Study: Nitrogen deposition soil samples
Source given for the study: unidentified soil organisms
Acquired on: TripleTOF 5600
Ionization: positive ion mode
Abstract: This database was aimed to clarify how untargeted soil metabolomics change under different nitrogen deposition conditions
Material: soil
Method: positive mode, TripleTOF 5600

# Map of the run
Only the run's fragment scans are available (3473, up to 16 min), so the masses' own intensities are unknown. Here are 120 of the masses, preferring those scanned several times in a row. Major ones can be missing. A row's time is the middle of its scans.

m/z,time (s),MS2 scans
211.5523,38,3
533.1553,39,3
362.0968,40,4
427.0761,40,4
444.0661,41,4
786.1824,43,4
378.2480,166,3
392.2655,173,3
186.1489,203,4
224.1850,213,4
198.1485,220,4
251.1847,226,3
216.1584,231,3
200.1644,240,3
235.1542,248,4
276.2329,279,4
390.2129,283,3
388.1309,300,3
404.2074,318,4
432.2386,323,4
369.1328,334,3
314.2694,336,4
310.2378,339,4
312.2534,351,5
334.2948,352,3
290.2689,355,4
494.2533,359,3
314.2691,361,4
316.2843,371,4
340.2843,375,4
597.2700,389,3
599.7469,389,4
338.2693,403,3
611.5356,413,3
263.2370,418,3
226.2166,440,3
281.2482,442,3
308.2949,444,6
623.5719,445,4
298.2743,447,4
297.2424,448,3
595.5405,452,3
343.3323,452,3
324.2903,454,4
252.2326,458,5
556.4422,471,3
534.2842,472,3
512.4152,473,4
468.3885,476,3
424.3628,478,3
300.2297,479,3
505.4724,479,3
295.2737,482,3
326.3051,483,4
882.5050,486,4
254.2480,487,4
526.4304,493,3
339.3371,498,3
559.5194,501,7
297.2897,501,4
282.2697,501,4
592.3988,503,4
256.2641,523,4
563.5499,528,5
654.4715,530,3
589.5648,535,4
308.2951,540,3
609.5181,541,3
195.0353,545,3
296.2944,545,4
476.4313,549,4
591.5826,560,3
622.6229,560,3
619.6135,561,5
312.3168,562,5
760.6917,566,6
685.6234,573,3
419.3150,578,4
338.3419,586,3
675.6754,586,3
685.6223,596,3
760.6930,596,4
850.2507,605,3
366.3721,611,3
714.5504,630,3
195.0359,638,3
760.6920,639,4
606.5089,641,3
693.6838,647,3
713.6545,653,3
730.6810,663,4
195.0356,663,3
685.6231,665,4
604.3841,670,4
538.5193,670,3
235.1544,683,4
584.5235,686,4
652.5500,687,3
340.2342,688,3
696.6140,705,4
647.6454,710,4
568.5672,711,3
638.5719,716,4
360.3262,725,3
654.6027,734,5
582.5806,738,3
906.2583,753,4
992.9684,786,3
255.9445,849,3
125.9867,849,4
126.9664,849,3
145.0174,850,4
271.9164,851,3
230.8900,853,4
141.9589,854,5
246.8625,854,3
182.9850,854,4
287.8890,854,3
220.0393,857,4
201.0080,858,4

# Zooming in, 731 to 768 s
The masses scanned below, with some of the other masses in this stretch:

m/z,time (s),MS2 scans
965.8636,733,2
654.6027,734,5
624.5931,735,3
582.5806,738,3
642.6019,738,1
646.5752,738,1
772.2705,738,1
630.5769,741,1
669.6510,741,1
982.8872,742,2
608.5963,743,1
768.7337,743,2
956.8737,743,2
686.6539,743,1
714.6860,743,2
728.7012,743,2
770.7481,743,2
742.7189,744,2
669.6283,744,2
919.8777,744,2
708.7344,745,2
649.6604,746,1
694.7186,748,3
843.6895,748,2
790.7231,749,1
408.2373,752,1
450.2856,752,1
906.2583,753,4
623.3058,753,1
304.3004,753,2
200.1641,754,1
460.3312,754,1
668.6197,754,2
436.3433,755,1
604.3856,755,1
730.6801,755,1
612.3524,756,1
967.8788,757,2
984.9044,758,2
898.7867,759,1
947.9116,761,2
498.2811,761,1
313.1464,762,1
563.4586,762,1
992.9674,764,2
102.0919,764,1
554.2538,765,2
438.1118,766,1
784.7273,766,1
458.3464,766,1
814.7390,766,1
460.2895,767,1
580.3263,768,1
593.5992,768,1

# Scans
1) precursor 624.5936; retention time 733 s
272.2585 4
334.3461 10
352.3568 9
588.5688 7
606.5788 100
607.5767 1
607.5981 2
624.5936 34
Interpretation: Tentatively the lipid Cer 39:1;O3 (C39H77NO4, [M+H]+).
Peak assignments: 624.5936: precursor; 606.5788: C39H76NO3+ (H2O lost); 588.5688: C39H74NO2+ (2 H2O lost); 352.3568: C23H46NO+; 334.3461: C23H44N+; 272.2585: C16H34NO2+

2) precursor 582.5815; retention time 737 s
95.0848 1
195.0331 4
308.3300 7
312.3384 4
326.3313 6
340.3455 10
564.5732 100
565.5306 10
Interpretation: Tentatively the lipid Cer 37:0;O2 (C37H75NO3, [M+H]+).
Peak assignments: 564.5732: C37H74NO2+ (H2O lost); 308.3300: C21H42N+

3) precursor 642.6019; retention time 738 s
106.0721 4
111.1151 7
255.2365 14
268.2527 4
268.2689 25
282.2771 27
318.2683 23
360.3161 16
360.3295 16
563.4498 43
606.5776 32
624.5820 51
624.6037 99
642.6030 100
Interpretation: Tentative composition C39H80NO5+.

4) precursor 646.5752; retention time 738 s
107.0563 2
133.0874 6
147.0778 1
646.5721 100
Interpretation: Comes out with scan 1, and together they fit one molecule, C39H77NO4, as [M+H]+ there and [M+Na]+ here. That would make the ion C39H77NNaO4+.

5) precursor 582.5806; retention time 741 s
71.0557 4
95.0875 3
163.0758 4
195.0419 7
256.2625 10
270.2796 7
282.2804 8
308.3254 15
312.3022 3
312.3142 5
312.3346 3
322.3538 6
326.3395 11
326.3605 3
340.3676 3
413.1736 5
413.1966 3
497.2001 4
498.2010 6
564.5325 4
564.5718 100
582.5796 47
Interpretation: C37H76NO3+; most likely C37H75NO3 as [M+H]+. No structure assigned. This scan alone may not settle the call.
Peak assignments: 582.5796: precursor; 564.5718: C37H74NO2+ (H2O lost); 282.2804: C18H36NO+; 270.2796: C17H36NO+; 256.2625: C16H34NO+

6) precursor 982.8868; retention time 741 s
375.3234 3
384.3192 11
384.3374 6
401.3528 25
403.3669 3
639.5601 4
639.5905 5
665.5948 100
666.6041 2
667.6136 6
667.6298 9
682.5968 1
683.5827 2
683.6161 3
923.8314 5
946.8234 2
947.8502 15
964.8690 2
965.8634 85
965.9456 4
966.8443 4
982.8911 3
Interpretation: Neutral losses: NH3 to 965.8634, H2O + NH3 to 947.8502.

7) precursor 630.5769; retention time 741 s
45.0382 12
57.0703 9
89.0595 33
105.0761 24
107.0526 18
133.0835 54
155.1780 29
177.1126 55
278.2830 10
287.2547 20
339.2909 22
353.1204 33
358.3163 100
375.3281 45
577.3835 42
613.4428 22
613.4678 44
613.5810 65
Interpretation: Ion formula C39H77NNaO3+; adduct and structure open. This ion alone may not settle the call.

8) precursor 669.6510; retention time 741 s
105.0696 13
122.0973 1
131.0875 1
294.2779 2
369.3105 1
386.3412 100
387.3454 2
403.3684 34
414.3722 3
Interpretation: By mass alone: 105.0696 C8H9+. Formula candidates: C41H85N2O4+ 0.74.

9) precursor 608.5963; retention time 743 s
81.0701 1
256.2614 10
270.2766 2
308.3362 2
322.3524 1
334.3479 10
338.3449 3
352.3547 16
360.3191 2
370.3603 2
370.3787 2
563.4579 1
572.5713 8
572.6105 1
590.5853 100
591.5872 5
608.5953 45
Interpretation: C39H78NO3+; most likely C39H77NO3 as [M+H]+. No structure assigned. This scan alone may not settle the call.
Peak assignments: 608.5953: precursor; 590.5853: C39H76NO2+ (H2O lost); 334.3479: C23H44N+

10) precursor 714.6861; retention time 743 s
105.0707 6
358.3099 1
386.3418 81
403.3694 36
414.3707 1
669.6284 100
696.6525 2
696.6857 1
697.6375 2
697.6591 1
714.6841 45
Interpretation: Neutral losses: C2H7N to 669.6284. Formula candidates: C46H88N3O2+ 0.76. If C46H88N3O2+: peaks explained: 669.6284 C44H81N2O2+, 403.3694 C26H47N2O+, 386.3418 C26H44NO+, 105.0707 C8H9+.

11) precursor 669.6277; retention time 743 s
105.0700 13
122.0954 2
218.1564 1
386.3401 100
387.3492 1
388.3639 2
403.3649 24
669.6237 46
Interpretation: Tentatively CCCCCCCCCCCCCCCCCC(=O)NCc1cccc(CNC(=O)CCCCCCCCCCCCCCCCC)c1 or a related isomer (C44H80N2O2, [M+H]+).
Peak assignments: 669.6237: precursor; 386.3401: C26H44NO+; 105.0700: C8H9+

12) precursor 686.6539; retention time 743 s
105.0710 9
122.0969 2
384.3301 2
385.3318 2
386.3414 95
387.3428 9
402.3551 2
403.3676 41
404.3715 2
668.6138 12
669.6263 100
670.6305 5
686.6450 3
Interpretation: Elutes with scan 11, and the two masses fit one molecule, C44H80N2O2, as [M+H]+ there and [M+NH4]+ here. The ion is then C44H84N3O2+.
Candidates for C44H80N2O2 [M+NH4]+, with the chance of each: CCCCCCCCCCCCCCCCCC(=O)NCc1cccc(CNC(=O)CCCCCCCCCCCCCCCCC)c1 (0.48); CCCCCCCCCCCCCCCCCC(=O)NCc1ccc(CNC(=O)CCCCCCCCCCCCCCCCC)cc1 (0.03); other (0.49)
Peak assignments: 669.6263: C44H81N2O2+ (NH3 lost); 403.3676: C26H47N2O+; 386.3414: C26H44NO+; 105.0710: C8H9+

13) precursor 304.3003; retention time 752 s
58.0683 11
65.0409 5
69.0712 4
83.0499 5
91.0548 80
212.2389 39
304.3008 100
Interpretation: Benzododecinium, CCCCCCCCCCCC[N+](C)(C)Cc1ccccc1 or a close isomer (C21H38N, [M]+). Class: Benzene and substituted derivatives.
Candidates for C21H38N [M]+, with the chance of each: Benzododecinium, CCCCCCCCCCCC[N+](C)(C)Cc1ccccc1 (0.48); other (0.52)
Peak assignments: 304.3008: precursor; 212.2389: C14H30N+ (C7H8 lost); 91.0548: C7H7+

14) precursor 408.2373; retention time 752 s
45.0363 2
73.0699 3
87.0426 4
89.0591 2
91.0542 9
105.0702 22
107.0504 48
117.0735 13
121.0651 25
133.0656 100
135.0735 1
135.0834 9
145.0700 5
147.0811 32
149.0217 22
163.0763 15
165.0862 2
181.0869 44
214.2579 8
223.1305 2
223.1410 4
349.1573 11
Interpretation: C22H34NO6+; most likely C22H30O6 as [M+NH4]+. No structure assigned.
Peak assignments: 181.0869: C10H13O3+; 163.0763: C10H11O2+; 147.0811: C10H11O+; 133.0656: C9H9O+; 121.0651: C8H9O+; 105.0702: C8H9+; 91.0542: C7H7+

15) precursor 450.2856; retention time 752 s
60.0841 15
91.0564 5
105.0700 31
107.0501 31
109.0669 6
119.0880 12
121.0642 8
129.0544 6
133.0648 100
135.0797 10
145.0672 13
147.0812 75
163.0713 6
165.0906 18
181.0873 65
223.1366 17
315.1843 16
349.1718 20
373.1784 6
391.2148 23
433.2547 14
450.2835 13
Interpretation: C25H40NO6+; most likely C25H36O6 as [M+NH4]+. No structure assigned.
Peak assignments: 450.2835: precursor; 315.1843: C19H25NO3+•; 223.1366: C16H17N+•; 181.0873: C10H13O3+; 165.0906: C10H13O2+; 147.0812: C10H11O+; 135.0797: C9H11O+; 133.0648: C9H9O+; 129.0544: C6H9O3+; 121.0642: C8H9O+; 107.0501: C7H7O+; 105.0700: C8H9+

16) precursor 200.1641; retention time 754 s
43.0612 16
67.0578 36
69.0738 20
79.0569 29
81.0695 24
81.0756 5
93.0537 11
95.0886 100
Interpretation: Tentative composition C11H22NO2+. This spectrum alone may not be enough to confirm it. Some main peaks are unassigned, so the spectrum may be mixed.

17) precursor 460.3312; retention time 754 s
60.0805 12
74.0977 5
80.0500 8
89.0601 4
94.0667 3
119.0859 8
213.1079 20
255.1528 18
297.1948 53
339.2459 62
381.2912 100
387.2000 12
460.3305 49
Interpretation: By mass alone: 119.0859 C9H11+, 80.0500 C5H6N+, 60.0805 C3H10N+.

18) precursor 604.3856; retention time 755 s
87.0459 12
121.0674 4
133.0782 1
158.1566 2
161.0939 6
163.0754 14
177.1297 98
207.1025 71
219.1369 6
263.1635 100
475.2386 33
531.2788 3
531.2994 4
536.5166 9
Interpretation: Tentative composition C34H54NO8+. This spectrum alone may not be enough to confirm it.
Candidates for C34H50O8 [M+NH4]+, with the chance of each: Cc1cc(CCC(=O)OCCOCCOCCOC(=O)CCc2cc(C)c(O)c(C(C)(C)C)c2)cc(C(C)(C)C)c1O (0.31); other (0.69)
Peak assignments: 263.1635: C16H23O3+; 219.1369: C14H19O2+; 207.1025: C12H15O3+; 163.0754: C10H11O2+

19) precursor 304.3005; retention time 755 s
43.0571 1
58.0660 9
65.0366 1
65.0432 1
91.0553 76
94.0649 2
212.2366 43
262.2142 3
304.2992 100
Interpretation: Benzododecinium, CCCCCCCCCCCC[N+](C)(C)Cc1ccccc1 or a close isomer (C21H38N, [M]+). Class: Benzene and substituted derivatives.
Candidates for C21H38N [M]+, with the chance of each: Benzododecinium, CCCCCCCCCCCC[N+](C)(C)Cc1ccccc1 (0.48); other (0.52)
Peak assignments: 304.2992: precursor; 212.2366: C14H30N+ (C7H8 lost); 91.0553: C7H7+; 58.0660: C3H8N+

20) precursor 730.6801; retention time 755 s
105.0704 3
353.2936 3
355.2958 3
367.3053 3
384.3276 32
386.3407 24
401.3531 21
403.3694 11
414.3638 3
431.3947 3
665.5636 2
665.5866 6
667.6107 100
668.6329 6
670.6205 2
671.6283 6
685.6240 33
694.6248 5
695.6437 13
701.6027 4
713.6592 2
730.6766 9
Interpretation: Neutral losses: H2O + NH3 to 695.6437, C2H7N to 685.6240.

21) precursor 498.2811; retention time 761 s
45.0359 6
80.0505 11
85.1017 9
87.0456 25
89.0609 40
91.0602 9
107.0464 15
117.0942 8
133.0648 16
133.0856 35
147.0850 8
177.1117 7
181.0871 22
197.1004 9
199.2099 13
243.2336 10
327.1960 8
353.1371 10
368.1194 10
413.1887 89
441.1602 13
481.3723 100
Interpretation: By mass alone: 85.1017 C6H13+, 80.0505 C5H6N+.

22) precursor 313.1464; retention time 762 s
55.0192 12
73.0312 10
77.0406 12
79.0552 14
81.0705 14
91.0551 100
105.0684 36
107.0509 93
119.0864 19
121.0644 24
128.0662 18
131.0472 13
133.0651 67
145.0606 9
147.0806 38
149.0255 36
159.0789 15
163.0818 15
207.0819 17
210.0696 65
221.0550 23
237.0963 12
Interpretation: By mass alone: 145.0606 C5H9N2O3+, 119.0864 C9H11+, 91.0551 C7H7+, 81.0705 C6H9+, 79.0552 C6H7+. Often a marker: 91.0551 (benzyl or tropylium); isomers are possible.

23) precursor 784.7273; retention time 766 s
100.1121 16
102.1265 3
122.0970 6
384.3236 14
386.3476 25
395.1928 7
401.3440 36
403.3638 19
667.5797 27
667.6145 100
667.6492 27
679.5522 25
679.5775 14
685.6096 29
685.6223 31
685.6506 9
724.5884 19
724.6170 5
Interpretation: By mass alone: 122.0970 C8H12N+, 100.1121 C6H14N+.

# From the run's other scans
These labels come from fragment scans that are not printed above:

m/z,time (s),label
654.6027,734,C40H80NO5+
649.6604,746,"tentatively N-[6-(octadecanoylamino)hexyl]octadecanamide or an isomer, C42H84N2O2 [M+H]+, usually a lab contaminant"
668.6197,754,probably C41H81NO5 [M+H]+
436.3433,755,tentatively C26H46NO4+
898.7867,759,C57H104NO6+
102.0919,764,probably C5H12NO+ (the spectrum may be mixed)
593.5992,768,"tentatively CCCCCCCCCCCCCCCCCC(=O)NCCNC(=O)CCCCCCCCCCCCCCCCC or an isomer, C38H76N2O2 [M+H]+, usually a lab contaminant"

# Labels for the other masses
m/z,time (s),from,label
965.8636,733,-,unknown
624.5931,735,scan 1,"tentatively Cer 39:1;O3, C39H77NO4 [M+H]+"
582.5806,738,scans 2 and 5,"tentatively Cer 37:0;O2, C37H75NO3 [M+H]+"
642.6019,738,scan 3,tentatively C39H80NO5+
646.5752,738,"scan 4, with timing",probably [M+Na]+ of the molecule that gives 624.5931 (tentatively Cer 39:1;O3)
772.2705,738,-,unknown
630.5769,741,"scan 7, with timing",probably [M+Na]+ of the molecule that gives 608.5963 (C39H77NO3)
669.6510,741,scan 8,unknown
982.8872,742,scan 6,unknown
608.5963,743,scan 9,probably C39H77NO3 [M+H]+
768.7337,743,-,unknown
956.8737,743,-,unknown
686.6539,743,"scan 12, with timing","probably [M+NH4]+ of the molecule that gives 669.6283 (C44H80N2O2), usually a lab contaminant"
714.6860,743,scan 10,unknown
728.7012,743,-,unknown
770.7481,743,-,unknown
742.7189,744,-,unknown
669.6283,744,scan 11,"tentatively CCCCCCCCCCCCCCCCCC(=O)NCc1cccc(CNC(=O)CCCCCCCCCCCCCCCCC)c1 or an isomer, C44H80N2O2 [M+H]+, usually a lab contaminant"
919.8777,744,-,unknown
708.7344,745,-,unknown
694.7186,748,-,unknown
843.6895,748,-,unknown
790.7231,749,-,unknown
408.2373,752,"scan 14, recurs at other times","probably C22H30O6 [M+NH4]+ (perhaps background, or a peak's tail)"
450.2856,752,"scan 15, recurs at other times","probably C25H36O6 [M+NH4]+ (perhaps background, or a peak's tail)"
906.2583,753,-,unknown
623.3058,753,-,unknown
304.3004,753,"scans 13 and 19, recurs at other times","Benzododecinium or an isomer, C21H38N [M]+, usually a lab contaminant (perhaps background, or a peak's tail)"
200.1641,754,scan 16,tentatively C11H22NO2+ (the spectrum may be mixed)
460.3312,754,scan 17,unknown
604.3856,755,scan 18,tentatively C34H54NO8+
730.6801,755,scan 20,unknown
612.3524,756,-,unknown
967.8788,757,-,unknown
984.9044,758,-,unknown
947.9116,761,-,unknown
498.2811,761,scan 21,unknown
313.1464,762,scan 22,unknown
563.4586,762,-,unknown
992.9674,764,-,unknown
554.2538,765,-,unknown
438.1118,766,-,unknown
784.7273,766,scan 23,unknown
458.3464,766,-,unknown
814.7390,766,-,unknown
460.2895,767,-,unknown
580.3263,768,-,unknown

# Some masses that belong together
- At 735 s, 2 masses probably come from one molecule, tentatively Cer 39:1;O3 (C39H77NO4): 624.5931 [M+H]+ and 646.5752 [M+Na]+.
- At 743 s, 2 masses probably come from one molecule, C39H77NO3: 608.5963 [M+H]+ and 630.5769 [M+Na]+.
- At 744 s, 2 masses probably come from one molecule, tentatively CCCCCCCCCCCCCCCCCC(=O)NCc1cccc(CNC(=O)CCCCCCCCCCCCCCCCC)c1 or an isomer (C44H80N2O2), usually a lab contaminant: 669.6283 [M+H]+ and 686.6539 [M+NH4]+.